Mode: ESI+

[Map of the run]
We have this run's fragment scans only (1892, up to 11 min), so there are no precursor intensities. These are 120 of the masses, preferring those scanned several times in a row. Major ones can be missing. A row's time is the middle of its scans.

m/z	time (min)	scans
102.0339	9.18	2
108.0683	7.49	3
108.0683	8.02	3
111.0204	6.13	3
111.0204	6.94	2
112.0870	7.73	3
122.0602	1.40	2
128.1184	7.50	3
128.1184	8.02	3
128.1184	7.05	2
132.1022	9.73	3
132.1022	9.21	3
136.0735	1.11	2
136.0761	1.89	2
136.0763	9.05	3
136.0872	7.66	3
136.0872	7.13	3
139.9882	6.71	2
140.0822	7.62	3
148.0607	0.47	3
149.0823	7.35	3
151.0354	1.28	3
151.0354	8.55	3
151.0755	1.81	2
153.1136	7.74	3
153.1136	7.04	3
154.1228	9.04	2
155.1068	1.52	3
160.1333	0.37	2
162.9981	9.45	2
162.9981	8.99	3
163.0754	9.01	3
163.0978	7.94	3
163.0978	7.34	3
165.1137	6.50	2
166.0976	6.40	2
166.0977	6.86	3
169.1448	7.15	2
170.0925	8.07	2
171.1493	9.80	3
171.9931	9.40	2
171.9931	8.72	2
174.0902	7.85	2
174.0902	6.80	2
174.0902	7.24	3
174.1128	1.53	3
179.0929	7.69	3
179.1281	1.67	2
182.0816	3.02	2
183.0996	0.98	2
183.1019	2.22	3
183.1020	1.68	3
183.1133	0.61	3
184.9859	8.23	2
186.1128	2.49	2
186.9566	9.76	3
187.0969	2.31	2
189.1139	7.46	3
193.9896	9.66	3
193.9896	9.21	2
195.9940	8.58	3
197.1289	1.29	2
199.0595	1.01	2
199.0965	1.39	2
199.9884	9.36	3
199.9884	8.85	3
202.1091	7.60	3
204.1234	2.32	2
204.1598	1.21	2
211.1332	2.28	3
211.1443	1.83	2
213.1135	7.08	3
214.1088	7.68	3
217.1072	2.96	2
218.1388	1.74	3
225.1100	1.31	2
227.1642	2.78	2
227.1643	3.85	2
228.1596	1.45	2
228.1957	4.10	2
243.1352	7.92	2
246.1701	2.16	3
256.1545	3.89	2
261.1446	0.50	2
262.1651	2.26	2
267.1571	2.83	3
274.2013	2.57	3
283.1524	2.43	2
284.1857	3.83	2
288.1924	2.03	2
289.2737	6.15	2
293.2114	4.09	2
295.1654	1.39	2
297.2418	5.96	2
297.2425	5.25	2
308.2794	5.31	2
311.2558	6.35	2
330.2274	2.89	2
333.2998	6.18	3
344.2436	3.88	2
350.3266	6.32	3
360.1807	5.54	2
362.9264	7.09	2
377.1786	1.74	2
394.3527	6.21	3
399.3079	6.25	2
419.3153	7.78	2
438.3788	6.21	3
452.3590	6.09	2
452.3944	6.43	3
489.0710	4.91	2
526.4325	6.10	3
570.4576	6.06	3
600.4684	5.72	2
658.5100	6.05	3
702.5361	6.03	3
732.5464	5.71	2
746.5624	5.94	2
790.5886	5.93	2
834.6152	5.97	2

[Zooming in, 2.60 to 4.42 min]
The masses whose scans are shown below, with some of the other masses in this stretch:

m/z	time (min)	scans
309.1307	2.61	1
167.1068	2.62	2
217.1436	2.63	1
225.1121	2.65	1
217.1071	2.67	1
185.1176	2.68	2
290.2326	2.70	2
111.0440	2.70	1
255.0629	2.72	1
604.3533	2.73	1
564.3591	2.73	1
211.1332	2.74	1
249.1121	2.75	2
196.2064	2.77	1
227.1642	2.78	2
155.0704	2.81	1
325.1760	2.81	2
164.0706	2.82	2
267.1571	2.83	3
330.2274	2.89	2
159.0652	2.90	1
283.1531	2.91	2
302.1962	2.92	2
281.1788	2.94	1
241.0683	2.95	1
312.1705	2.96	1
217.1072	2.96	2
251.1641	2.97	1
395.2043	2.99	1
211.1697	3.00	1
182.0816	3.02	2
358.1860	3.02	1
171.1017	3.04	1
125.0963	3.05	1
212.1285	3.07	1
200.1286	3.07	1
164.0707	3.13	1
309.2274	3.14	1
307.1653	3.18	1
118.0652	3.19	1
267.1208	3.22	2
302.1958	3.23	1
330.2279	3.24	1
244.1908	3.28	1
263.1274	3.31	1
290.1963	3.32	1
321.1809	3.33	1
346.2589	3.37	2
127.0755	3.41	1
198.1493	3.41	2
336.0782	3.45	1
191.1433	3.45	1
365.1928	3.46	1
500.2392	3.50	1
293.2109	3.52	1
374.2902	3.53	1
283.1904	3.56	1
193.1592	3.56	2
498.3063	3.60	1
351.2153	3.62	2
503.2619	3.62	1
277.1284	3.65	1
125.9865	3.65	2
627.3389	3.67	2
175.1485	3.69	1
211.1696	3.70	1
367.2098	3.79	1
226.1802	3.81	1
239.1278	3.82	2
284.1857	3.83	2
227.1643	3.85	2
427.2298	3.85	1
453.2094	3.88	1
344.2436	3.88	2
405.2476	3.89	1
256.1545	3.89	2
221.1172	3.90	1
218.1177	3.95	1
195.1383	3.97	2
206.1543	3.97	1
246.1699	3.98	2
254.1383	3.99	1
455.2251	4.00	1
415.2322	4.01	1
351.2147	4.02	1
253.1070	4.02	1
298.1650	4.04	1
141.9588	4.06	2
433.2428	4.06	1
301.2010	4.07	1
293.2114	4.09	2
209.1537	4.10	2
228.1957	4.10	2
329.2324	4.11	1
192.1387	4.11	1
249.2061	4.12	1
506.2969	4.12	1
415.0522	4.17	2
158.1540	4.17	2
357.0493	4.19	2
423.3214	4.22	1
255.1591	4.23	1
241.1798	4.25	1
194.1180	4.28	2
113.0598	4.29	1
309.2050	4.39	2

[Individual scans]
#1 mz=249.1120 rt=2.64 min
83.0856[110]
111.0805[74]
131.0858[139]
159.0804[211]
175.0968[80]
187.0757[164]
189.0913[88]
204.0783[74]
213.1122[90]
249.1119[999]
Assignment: The ion is C14H17O4+. Confidence 1.00.
Annotated peaks: m/z 249.1119 C14H17O4+ precursor; m/z 204.0783 C12H12O3+•; m/z 189.0913 C12H13O2+; m/z 187.0757 C12H11O2+; m/z 159.0804 C11H11O+; m/z 131.0858 C10H11+; m/z 111.0805 C7H11O+; m/z 83.0856 C6H11+

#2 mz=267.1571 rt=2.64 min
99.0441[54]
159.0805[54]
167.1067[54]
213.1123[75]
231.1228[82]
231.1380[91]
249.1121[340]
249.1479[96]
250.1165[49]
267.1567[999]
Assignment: Tentative composition C13H24NaO4+. This scan alone may not settle the call.

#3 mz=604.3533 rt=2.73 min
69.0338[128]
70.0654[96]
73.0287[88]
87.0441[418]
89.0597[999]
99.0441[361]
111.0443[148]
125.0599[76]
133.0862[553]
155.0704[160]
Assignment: C26H54NO14+; most likely C26H50O14 as [M+NH4]+. No structure assigned. Confidence 0.90.
Annotated peaks: m/z 155.0704 C8H11O3+; m/z 133.0862 C6H13O3+; m/z 125.0599 C7H9O2+; m/z 111.0443 C6H7O2+; m/z 99.0441 C5H7O2+; m/z 89.0597 C4H9O2+; m/z 87.0441 C4H7O2+; m/z 73.0287 C3H5O2+; m/z 69.0338 C4H5O+
Candidates for C26H50O14 [M+NH4]+, with the chance of each: OCCOCCOCCOCCOCCOC1COC2C(OCCOCCOCCOCCOCCO)COC12 (in silico): 11%; OCCOCCOCCOCCOCCOCCOC1COC2C(OCCOCCOCCOCCO)COC12 (in silico): 4%; other: 85%

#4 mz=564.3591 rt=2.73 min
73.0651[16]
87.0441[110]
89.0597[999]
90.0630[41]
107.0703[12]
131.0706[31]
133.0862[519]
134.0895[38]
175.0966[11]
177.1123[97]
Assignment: Tentative: dodecaethylene glycol (C24H50O13, [M+NH4]+), C(COCCO)OCCOCCOCCOCCOCCOCCOCCOCCOCCOCCO, or a close isomer.
Annotated peaks: m/z 177.1123 C8H17O4+; m/z 175.0966 C8H15O4+; m/z 133.0862 C6H13O3+; m/z 131.0706 C6H11O3+; m/z 89.0597 C4H9O2+; m/z 87.0441 C4H7O2+; m/z 73.0651 C4H9O+

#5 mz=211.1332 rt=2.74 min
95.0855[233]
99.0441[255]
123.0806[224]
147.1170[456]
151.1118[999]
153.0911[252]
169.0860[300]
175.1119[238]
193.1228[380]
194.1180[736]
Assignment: The ion is C12H19O3+. Confidence 1.00.
Annotated peaks: m/z 193.1228 C12H17O2+; m/z 175.1119 C12H15O+; m/z 169.0860 C9H13O3+; m/z 153.0911 C9H13O2+; m/z 151.1118 C10H15O+; m/z 147.1170 C11H15+; m/z 123.0806 C8H11O+; m/z 99.0441 C5H7O2+; m/z 95.0855 C7H11+

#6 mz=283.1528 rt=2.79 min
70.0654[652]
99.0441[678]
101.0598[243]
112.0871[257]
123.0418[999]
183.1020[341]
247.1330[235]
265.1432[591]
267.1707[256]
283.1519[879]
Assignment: Mass differences fit H2O to 265.1432, 2 H2O to 247.1330. By mass alone: 112.0871 C5H10N3+, 101.0598 C5H9O2+, 99.0441 C5H7O2+, 70.0654 C4H8N+.

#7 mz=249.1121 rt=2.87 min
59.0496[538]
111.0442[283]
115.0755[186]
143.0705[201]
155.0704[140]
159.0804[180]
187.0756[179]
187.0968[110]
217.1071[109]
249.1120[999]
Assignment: The ion is C14H17O4+. This scan alone may not settle the call. Confidence 0.97.
Annotated peaks: m/z 249.1120 C14H17O4+ precursor; m/z 187.0756 C12H11O2+; m/z 159.0804 C11H11O+; m/z 155.0704 C8H11O3+; m/z 143.0705 C7H11O3+; m/z 115.0755 C6H11O2+; m/z 111.0442 C6H7O2+; m/z 59.0496 C3H7O+

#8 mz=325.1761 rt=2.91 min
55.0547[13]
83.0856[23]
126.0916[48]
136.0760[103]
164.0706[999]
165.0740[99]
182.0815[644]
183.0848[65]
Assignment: Tentative composition C16H25N2O5+. Another ion of the same compound would help confirm this. Confidence 0.76.
Annotated peaks: m/z 182.0815 C9H12NO3+; m/z 164.0706 C9H10NO2+; m/z 136.0760 C8H10NO+; m/z 126.0916 C7H12NO+

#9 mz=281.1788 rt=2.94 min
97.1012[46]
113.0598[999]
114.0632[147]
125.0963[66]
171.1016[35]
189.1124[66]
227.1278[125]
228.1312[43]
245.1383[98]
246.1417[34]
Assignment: C12H26NO6+; most likely C12H22O6 as [M+NH4]+. No structure assigned. The selected precursor is its M+1 isotope peak. Confidence 0.86.

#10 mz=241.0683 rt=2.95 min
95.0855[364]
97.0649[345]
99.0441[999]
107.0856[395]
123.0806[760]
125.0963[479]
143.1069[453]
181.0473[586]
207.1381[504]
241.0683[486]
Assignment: C9H14NaO6+; most likely C9H14O6 as [M+Na]+. No structure assigned. Confidence 0.93.
Annotated peaks: m/z 241.0683 C9H14NaO6+ precursor; m/z 181.0473 C7H10NaO4+; m/z 123.0806 C8H11O+; m/z 99.0441 C5H7O2+; m/z 97.0649 C6H9O+; m/z 95.0855 C7H11+

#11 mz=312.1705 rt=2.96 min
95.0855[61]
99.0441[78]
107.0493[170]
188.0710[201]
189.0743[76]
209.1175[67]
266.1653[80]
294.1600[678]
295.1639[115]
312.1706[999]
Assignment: The ion is C18H22N3O2+. Confidence 0.98.
Annotated peaks: m/z 312.1706 C18H22N3O2+ precursor; m/z 294.1600 C18H20N3O+; m/z 266.1653 C17H20N3+; m/z 188.0710 C11H10NO2+; m/z 107.0493 C7H7O+; m/z 99.0441 C5H7O2+; m/z 95.0855 C7H11+

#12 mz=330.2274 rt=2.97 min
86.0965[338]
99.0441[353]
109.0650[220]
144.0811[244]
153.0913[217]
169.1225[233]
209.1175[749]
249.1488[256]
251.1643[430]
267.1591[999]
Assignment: Tentative composition C17H32NO5+. Confidence 0.61.
Annotated peaks: m/z 267.1591 C15H23O4+; m/z 251.1643 C15H23O3+; m/z 249.1488 C15H21O3+; m/z 169.1225 C10H17O2+; m/z 153.0913 C9H13O2+; m/z 109.0650 C7H9O+; m/z 99.0441 C5H7O2+

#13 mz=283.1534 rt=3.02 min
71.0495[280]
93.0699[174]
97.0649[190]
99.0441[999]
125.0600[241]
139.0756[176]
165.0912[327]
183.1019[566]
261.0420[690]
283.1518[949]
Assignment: By mass alone: 125.0600 C7H9O2+, 99.0441 C5H7O2+, 97.0649 C6H9O+, 93.0699 C7H9+, 71.0495 C4H7O+.

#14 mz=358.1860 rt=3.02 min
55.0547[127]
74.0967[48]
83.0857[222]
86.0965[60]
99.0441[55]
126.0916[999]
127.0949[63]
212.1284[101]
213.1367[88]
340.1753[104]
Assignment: Formula only (level 4): ion C17H28NO7+; adduct uncertain.
Annotated peaks: m/z 340.1753 C17H26NO6+; m/z 212.1284 C11H18NO3+; m/z 126.0916 C7H12NO+; m/z 99.0441 C5H7O2+; m/z 86.0965 C5H12N+; m/z 83.0857 C6H11+; m/z 74.0967 C4H12N+; m/z 55.0547 C4H7+

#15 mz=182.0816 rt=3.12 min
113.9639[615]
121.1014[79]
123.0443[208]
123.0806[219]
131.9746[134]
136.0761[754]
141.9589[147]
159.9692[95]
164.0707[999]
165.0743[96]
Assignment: C9H12NO3+; most likely C9H11NO3 as [M+H]+. No structure assigned. Confidence 0.89.
Annotated peaks: m/z 164.0707 C9H10NO2+; m/z 136.0761 C8H10NO+; m/z 123.0806 C8H11O+; m/z 123.0443 C7H7O2+

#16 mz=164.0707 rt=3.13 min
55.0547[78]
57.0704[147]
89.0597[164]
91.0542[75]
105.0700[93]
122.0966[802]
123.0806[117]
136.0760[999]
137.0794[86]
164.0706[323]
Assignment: The ion is C9H10NO2+.

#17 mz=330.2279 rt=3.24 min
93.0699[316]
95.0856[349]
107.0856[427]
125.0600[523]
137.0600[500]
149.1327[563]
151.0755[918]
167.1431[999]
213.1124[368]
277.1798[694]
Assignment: C17H32NO5+; most likely C17H28O5 as [M+NH4]+. No structure assigned. Confidence 0.80.
Annotated peaks: m/z 277.1798 C17H25O3+; m/z 213.1124 C11H17O4+; m/z 167.1431 C11H19O+; m/z 151.0755 C9H11O2+; m/z 149.1327 C11H17+; m/z 137.0600 C8H9O2+; m/z 125.0600 C7H9O2+; m/z 107.0856 C8H11+; m/z 95.0856 C7H11+; m/z 93.0699 C7H9+

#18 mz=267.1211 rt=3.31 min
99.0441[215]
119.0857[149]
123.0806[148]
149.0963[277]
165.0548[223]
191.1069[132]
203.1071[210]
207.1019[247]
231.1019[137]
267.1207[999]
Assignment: C12H20NaO5+; most likely C12H20O5 as [M+Na]+. No structure assigned. This scan alone may not settle the call. Confidence 0.77.
Annotated peaks: m/z 267.1207 C12H20NaO5+ precursor; m/z 207.1019 C12H15O3+; m/z 191.1069 C12H15O2+; m/z 165.0548 C9H9O3+; m/z 149.0963 C10H13O+; m/z 123.0806 C8H11O+; m/z 119.0857 C9H11+; m/z 99.0441 C5H7O2+

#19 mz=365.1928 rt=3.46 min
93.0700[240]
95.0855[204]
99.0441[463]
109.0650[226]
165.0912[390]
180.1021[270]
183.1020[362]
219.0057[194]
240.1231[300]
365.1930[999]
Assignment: The ion is C18H30NaO6+. Another ion of the same compound would help confirm this. Confidence 0.93.
Annotated peaks: m/z 365.1930 C18H30NaO6+ precursor; m/z 183.1020 C10H15O3+; m/z 165.0912 C10H13O2+; m/z 109.0650 C7H9O+; m/z 99.0441 C5H7O2+; m/z 95.0855 C7H11+; m/z 93.0700 C7H9+

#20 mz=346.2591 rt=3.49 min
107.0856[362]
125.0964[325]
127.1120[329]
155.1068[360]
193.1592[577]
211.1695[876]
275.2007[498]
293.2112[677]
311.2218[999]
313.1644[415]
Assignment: C18H36NO5+; most likely C18H32O5 as [M+NH4]+. No structure assigned. Confidence 0.88.
Annotated peaks: m/z 311.2218 C18H31O4+; m/z 293.2112 C18H29O3+; m/z 275.2007 C18H27O2+; m/z 211.1695 C13H23O2+; m/z 155.1068 C9H15O2+; m/z 127.1120 C8H15O+; m/z 125.0964 C8H13O+; m/z 107.0856 C8H11+

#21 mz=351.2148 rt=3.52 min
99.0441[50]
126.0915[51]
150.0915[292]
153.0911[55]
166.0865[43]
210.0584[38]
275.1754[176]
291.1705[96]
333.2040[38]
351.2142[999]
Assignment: Mass differences fit H2O to 333.2040. By mass alone: 150.0915 C9H12NO+, 126.0915 C7H12NO+, 99.0441 C5H7O2+.

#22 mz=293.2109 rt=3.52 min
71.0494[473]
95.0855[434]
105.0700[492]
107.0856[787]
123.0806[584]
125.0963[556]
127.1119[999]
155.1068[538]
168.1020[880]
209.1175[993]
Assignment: C18H29O3+; most likely C18H28O3 as [M+H]+. No structure assigned. Confidence 0.76.
Annotated peaks: m/z 209.1175 C12H17O3+; m/z 155.1068 C9H15O2+; m/z 127.1119 C8H15O+; m/z 125.0963 C8H13O+; m/z 123.0806 C8H11O+; m/z 107.0856 C8H11+; m/z 105.0700 C8H9+; m/z 95.0855 C7H11+; m/z 71.0494 C4H7O+

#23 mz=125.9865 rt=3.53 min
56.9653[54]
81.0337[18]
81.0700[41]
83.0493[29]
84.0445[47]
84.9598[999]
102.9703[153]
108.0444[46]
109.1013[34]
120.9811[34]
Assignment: Probably not a sample metabolite as such: calcium adduct ion, CaC3H4NO2+. Confidence 0.65.

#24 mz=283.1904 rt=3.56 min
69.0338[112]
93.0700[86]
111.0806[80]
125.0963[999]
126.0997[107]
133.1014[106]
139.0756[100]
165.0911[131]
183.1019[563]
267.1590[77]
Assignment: C16H27O4+; most likely C16H26O4 as [M+H]+. No structure assigned. Confidence 0.85.
Annotated peaks: m/z 267.1590 C15H23O4+; m/z 183.1019 C10H15O3+; m/z 165.0911 C10H13O2+; m/z 139.0756 C8H11O2+; m/z 133.1014 C10H13+; m/z 125.0963 C8H13O+; m/z 111.0806 C7H11O+; m/z 93.0700 C7H9+; m/z 69.0338 C4H5O+

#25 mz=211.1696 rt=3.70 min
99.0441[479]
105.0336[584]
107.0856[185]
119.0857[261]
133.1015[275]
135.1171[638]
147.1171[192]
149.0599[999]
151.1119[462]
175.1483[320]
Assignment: C13H23O2+; most likely C13H22O2 as [M+H]+. No structure assigned. Confidence 0.98.
Annotated peaks: m/z 175.1483 C13H19+; m/z 151.1119 C10H15O+; m/z 147.1171 C11H15+; m/z 135.1171 C10H15+; m/z 133.1015 C10H13+; m/z 107.0856 C8H11+; m/z 99.0441 C5H7O2+

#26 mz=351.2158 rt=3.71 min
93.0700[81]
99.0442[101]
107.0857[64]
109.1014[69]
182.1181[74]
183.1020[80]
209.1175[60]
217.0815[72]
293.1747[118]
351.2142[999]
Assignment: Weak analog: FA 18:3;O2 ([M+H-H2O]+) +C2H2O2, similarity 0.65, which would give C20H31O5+. Candidate ion formulas, none certain: C20H31O5+, score 0.85. If C20H31O5+: assigned ions: 293.1747 C17H25O4+, 209.1175 C12H17O3+, 183.1020 C10H15O3+, 109.1014 C8H13+, 107.0857 C8H11+, 99.0442 C5H7O2+, 93.0700 C7H9+.

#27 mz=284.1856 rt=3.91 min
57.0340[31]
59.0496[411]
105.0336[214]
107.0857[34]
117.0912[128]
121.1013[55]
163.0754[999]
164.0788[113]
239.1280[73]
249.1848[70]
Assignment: Tentative composition C15H26NO4+. Some main peaks are unassigned, so the spectrum may be mixed.

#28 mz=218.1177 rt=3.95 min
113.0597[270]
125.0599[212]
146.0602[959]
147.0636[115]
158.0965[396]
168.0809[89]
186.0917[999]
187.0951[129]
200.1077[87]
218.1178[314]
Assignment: C13H16NO2+; most likely C13H15NO2 as [M+H]+. No structure assigned. Confidence 0.74.
Annotated peaks: m/z 218.1178 C13H16NO2+ precursor; m/z 200.1077 C13H14NO+; m/z 186.0917 C12H12NO+; m/z 168.0809 C12H10N+; m/z 158.0965 C11H12N+; m/z 146.0602 C9H8NO+; m/z 125.0599 C7H9O2+; m/z 113.0597 C6H9O2+

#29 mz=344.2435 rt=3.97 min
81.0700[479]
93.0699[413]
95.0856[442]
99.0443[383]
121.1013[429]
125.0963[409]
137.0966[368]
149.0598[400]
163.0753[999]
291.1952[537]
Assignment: C18H34NO5+; most likely C18H30O5 as [M+NH4]+. No structure assigned. Confidence 0.88.
Annotated peaks: m/z 291.1952 C18H27O3+; m/z 163.0753 C10H11O2+; m/z 149.0598 C9H9O2+; m/z 137.0966 C9H13O+; m/z 125.0963 C8H13O+; m/z 121.1013 C9H13+; m/z 99.0443 C5H7O2+; m/z 95.0856 C7H11+; m/z 93.0699 C7H9+; m/z 81.0700 C6H9+

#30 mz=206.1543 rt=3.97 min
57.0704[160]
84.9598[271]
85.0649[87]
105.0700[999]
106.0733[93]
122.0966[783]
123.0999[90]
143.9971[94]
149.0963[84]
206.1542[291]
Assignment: C13H20NO+; most likely C13H19NO as [M+H]+. No structure assigned. Confidence 0.97.
Annotated peaks: m/z 206.1542 C13H20NO+ precursor; m/z 149.0963 C10H13O+; m/z 122.0966 C8H12N+; m/z 105.0700 C8H9+; m/z 85.0649 C5H9O+; m/z 57.0704 C4H9+

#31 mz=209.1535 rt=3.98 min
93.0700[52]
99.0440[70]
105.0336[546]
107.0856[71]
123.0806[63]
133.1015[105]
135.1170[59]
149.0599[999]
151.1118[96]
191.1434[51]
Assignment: Tentative composition C13H21O2+. Some main peaks are unassigned, so the spectrum may be mixed.

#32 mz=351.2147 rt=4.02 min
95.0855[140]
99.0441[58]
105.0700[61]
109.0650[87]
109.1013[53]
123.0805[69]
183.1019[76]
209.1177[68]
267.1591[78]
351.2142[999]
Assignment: Candidate ion formulas, none certain: C18H32NaO5+, score 0.33. By mass alone: 123.0805 C8H11O+, 109.1013 C8H13+, 109.0650 C7H9O+, 105.0700 C8H9+, 99.0441 C5H7O2+, 95.0855 C7H11+.

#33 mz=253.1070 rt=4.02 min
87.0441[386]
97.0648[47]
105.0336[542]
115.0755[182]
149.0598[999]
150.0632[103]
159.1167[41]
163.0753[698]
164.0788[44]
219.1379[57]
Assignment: C13H17O5+; most likely C13H16O5 as [M+H]+. No structure assigned. Confidence 0.95. Class: Benzene and substituted derivatives.
Annotated peaks: m/z 163.0753 C10H11O2+; m/z 149.0598 C9H9O2+; m/z 115.0755 C6H11O2+; m/z 105.0336 C7H5O+; m/z 97.0648 C6H9O+; m/z 87.0441 C4H7O2+

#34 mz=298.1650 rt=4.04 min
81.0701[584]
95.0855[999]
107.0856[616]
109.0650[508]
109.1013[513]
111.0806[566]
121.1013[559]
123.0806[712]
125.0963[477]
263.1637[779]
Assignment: The ion is C15H24NO5+. Confidence 1.00.
Annotated peaks: m/z 125.0963 C8H13O+; m/z 123.0806 C8H11O+; m/z 121.1013 C9H13+; m/z 111.0806 C7H11O+; m/z 109.1013 C8H13+; m/z 109.0650 C7H9O+; m/z 107.0856 C8H11+; m/z 95.0855 C7H11+; m/z 81.0701 C6H9+

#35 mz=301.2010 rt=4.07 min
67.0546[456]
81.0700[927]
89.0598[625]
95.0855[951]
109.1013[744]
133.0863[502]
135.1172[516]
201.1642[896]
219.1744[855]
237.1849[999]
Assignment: C16H29O5+; most likely C16H28O5 as [M+H]+. No structure assigned. Confidence 0.94.
Annotated peaks: m/z 237.1849 C15H25O2+; m/z 219.1744 C15H23O+; m/z 201.1642 C15H21+; m/z 135.1172 C10H15+; m/z 133.0863 C6H13O3+; m/z 109.1013 C8H13+; m/z 95.0855 C7H11+; m/z 89.0598 C4H9O2+; m/z 81.0700 C6H9+; m/z 67.0546 C5H7+
Candidates for C16H28O5 [M+H]+, with the chance of each: O=C(O)CCCCCCCC(=O)CCCCCCC(=O)O (in silico): 11%; other: 89%

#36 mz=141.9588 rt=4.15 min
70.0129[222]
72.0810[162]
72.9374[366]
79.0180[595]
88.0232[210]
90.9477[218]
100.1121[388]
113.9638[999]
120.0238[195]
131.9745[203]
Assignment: Probably not a sample metabolite as such: iron adduct ion, FeC3H4NO2+. Confidence 0.97.

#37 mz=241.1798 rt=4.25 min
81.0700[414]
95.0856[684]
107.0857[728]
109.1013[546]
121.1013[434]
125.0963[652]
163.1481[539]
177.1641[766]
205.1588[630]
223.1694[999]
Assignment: C14H25O3+; most likely C14H24O3 as [M+H]+. No structure assigned. Confidence 0.91.
Annotated peaks: m/z 223.1694 C14H23O2+; m/z 205.1588 C14H21O+; m/z 177.1641 C13H21+; m/z 163.1481 C12H19+; m/z 125.0963 C8H13O+; m/z 121.1013 C9H13+; m/z 109.1013 C8H13+; m/z 107.0857 C8H11+; m/z 95.0856 C7H11+; m/z 81.0700 C6H9+

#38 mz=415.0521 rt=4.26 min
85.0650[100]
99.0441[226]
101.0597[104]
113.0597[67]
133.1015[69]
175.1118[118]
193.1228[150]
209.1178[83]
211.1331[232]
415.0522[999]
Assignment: Candidate ion formulas, none certain: C17H19O8S2+, score 0.88. If C17H19O8S2+: fragment formulas: 175.1118 C12H15O+, 133.1015 C10H13+, 113.0597 C6H9O2+, 101.0597 C5H9O2+, 99.0441 C5H7O2+, 85.0650 C5H9O+.

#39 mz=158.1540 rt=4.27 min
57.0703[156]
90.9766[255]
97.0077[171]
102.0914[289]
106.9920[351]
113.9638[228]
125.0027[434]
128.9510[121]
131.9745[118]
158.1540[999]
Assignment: The ion is C9H20NO+.

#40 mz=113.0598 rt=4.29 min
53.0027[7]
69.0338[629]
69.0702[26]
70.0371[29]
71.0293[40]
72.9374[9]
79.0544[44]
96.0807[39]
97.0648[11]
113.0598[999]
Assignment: The ion is C6H9O2+. Confidence 1.00.
Annotated peaks: m/z 113.0598 C6H9O2+ precursor; m/z 69.0702 C5H9+; m/z 69.0338 C4H5O+
Candidates for C6H10O3 [M+H-H2O]+, with the chance of each: (Hydroxyethyl)methacrylate, C=C(C)C(=O)OCCO: 38%; other: 62%

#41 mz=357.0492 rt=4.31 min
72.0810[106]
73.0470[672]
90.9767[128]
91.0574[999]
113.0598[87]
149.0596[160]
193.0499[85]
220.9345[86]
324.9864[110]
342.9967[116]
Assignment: By mass alone: 113.0598 C6H9O2+, 72.0810 C4H10N+.

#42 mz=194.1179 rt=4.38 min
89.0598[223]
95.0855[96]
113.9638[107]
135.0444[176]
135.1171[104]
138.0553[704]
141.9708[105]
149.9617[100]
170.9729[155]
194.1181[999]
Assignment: C11H16NO2+; most likely C11H15NO2 as [M+H]+. No structure assigned. Confidence 0.84.
Annotated peaks: m/z 194.1181 C11H16NO2+ precursor; m/z 138.0553 C7H8NO2+; m/z 135.1171 C10H15+; m/z 135.0444 C8H7O2+; m/z 95.0855 C7H11+
Candidates for C11H15NO2 [M+H]+, with the chance of each: 4-(Butylamino)benzoic acid, CCCCNc1ccc(C(=O)O)cc1: 10%; Butyl 4-aminobenzoate, CCCCOC(=O)c1ccc(N)cc1: 3%; other: 87%

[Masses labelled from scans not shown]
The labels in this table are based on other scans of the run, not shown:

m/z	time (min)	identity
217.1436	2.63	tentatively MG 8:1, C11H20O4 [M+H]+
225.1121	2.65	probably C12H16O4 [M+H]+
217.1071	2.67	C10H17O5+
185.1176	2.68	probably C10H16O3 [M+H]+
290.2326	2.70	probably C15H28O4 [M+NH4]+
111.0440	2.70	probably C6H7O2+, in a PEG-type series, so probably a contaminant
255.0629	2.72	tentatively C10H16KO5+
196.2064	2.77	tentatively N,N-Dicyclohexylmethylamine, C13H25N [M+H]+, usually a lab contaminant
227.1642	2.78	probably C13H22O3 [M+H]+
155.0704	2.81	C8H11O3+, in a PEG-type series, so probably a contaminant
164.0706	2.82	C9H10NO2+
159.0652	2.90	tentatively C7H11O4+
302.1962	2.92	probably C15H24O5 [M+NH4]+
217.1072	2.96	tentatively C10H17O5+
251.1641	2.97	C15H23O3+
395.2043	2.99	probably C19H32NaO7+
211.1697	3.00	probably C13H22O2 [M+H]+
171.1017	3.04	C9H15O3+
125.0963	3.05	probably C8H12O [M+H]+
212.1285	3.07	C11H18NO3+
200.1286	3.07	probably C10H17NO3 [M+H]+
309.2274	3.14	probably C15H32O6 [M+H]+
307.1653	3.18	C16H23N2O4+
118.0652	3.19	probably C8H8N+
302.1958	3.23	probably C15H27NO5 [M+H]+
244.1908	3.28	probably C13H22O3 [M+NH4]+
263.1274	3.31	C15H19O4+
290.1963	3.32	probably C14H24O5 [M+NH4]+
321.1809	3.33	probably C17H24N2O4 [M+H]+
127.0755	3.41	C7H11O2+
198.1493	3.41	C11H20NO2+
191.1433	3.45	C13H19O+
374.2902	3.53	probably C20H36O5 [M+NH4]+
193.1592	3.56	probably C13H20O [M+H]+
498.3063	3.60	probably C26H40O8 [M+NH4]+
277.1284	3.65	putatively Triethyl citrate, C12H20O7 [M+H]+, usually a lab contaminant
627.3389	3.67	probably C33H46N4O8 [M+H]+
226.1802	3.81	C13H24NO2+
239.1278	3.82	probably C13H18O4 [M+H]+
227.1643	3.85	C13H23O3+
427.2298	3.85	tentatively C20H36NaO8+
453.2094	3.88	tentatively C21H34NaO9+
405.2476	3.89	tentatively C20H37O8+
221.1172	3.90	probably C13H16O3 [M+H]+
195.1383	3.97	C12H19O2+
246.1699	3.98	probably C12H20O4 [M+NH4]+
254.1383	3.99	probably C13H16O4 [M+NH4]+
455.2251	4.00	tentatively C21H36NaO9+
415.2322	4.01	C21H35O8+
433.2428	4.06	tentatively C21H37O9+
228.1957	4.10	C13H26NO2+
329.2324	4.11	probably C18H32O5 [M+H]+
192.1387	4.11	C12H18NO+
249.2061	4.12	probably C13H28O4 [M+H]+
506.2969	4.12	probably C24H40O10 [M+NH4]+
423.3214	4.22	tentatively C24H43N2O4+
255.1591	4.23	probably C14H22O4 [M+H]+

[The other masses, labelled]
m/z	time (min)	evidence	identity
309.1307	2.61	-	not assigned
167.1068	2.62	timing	probably [M+H-H2O]+ of the molecule that gives 185.1176 (C10H16O3)
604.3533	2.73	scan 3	probably C26H50O14 [M+NH4]+
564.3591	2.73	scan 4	tentatively dodecaethylene glycol or an isomer, C24H50O13 [M+NH4]+, usually a lab contaminant
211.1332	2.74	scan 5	C12H19O3+
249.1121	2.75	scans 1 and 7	C14H17O4+
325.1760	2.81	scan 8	tentatively C16H25N2O5+
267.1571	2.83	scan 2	tentatively C13H24NaO4+
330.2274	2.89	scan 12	tentatively C17H32NO5+
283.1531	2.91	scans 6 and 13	not assigned
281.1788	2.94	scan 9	perhaps an isotope peak of C12H26NO6+
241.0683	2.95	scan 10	probably C9H14O6 [M+Na]+
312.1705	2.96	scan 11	C18H22N3O2+
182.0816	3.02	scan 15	probably C9H11NO3 [M+H]+
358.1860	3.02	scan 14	C17H28NO7+
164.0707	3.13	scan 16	probably C9H10NO2+
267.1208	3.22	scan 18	probably C12H20O5 [M+Na]+
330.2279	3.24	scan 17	probably C17H28O5 [M+NH4]+
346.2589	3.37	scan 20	probably C18H32O5 [M+NH4]+
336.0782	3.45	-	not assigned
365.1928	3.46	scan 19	probably C18H30NaO6+
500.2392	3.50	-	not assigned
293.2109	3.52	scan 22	probably C18H28O3 [M+H]+
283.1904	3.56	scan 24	probably C16H26O4 [M+H]+
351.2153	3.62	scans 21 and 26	not assigned
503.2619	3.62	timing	probably [M+Na]+ of the molecule that gives 498.3063 (C26H40O8)
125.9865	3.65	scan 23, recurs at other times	probably a calcium adduct ion (perhaps background, or a peak's tail)
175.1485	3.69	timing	probably [M+H-2H2O]+ of the molecule that gives 211.1696 (C13H22O2)
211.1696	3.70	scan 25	probably C13H22O2 [M+H]+
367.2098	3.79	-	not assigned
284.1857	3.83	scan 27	tentatively C15H26NO4+ (the spectrum may be mixed)
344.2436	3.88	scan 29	probably C18H30O5 [M+NH4]+
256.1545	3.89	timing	probably [M+NH4]+ of the molecule that gives 239.1278 (C13H18O4)
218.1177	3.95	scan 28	probably C13H15NO2 [M+H]+
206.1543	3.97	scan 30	probably C13H19NO [M+H]+
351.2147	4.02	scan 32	not assigned
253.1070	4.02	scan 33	probably C13H16O5 [M+H]+
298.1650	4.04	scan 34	C15H24NO5+
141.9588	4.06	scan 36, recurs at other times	probably an iron adduct ion (perhaps background, or a peak's tail)
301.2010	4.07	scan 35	probably C16H28O5 [M+H]+
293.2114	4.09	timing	probably [M+H-2H2O]+ of the molecule that gives 329.2324 (C18H32O5)
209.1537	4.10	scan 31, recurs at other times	tentatively C13H21O2+ (the spectrum may be mixed) (perhaps background, or a peak's tail)
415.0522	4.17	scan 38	not assigned
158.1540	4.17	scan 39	probably C9H20NO+
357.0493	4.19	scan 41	not assigned
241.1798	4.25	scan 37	probably C14H24O3 [M+H]+
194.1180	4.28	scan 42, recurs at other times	probably C11H15NO2 [M+H]+ (perhaps background, or a peak's tail)
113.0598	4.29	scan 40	C6H9O2+
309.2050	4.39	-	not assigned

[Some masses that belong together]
- At 2.68 min, 2 masses probably come from one molecule, C10H16O3: 185.1176 [M+H]+ and 167.1068 [M+H-H2O]+.
- At 3.60 min, 2 masses probably come from one molecule, C26H40O8: 498.3063 [M+NH4]+ and 503.2619 [M+Na]+.
- At 3.70 min, 2 masses probably come from one molecule, C13H22O2: 211.1696 [M+H]+ and 175.1485 [M+H-2H2O]+.
- At 3.82 min, 2 masses probably come from one molecule, C13H18O4: 239.1278 [M+H]+ and 256.1545 [M+NH4]+.
- At 4.11 min, 2 masses probably come from one molecule, C18H32O5: 329.2324 [M+H]+ and 293.2114 [M+H-2H2O]+.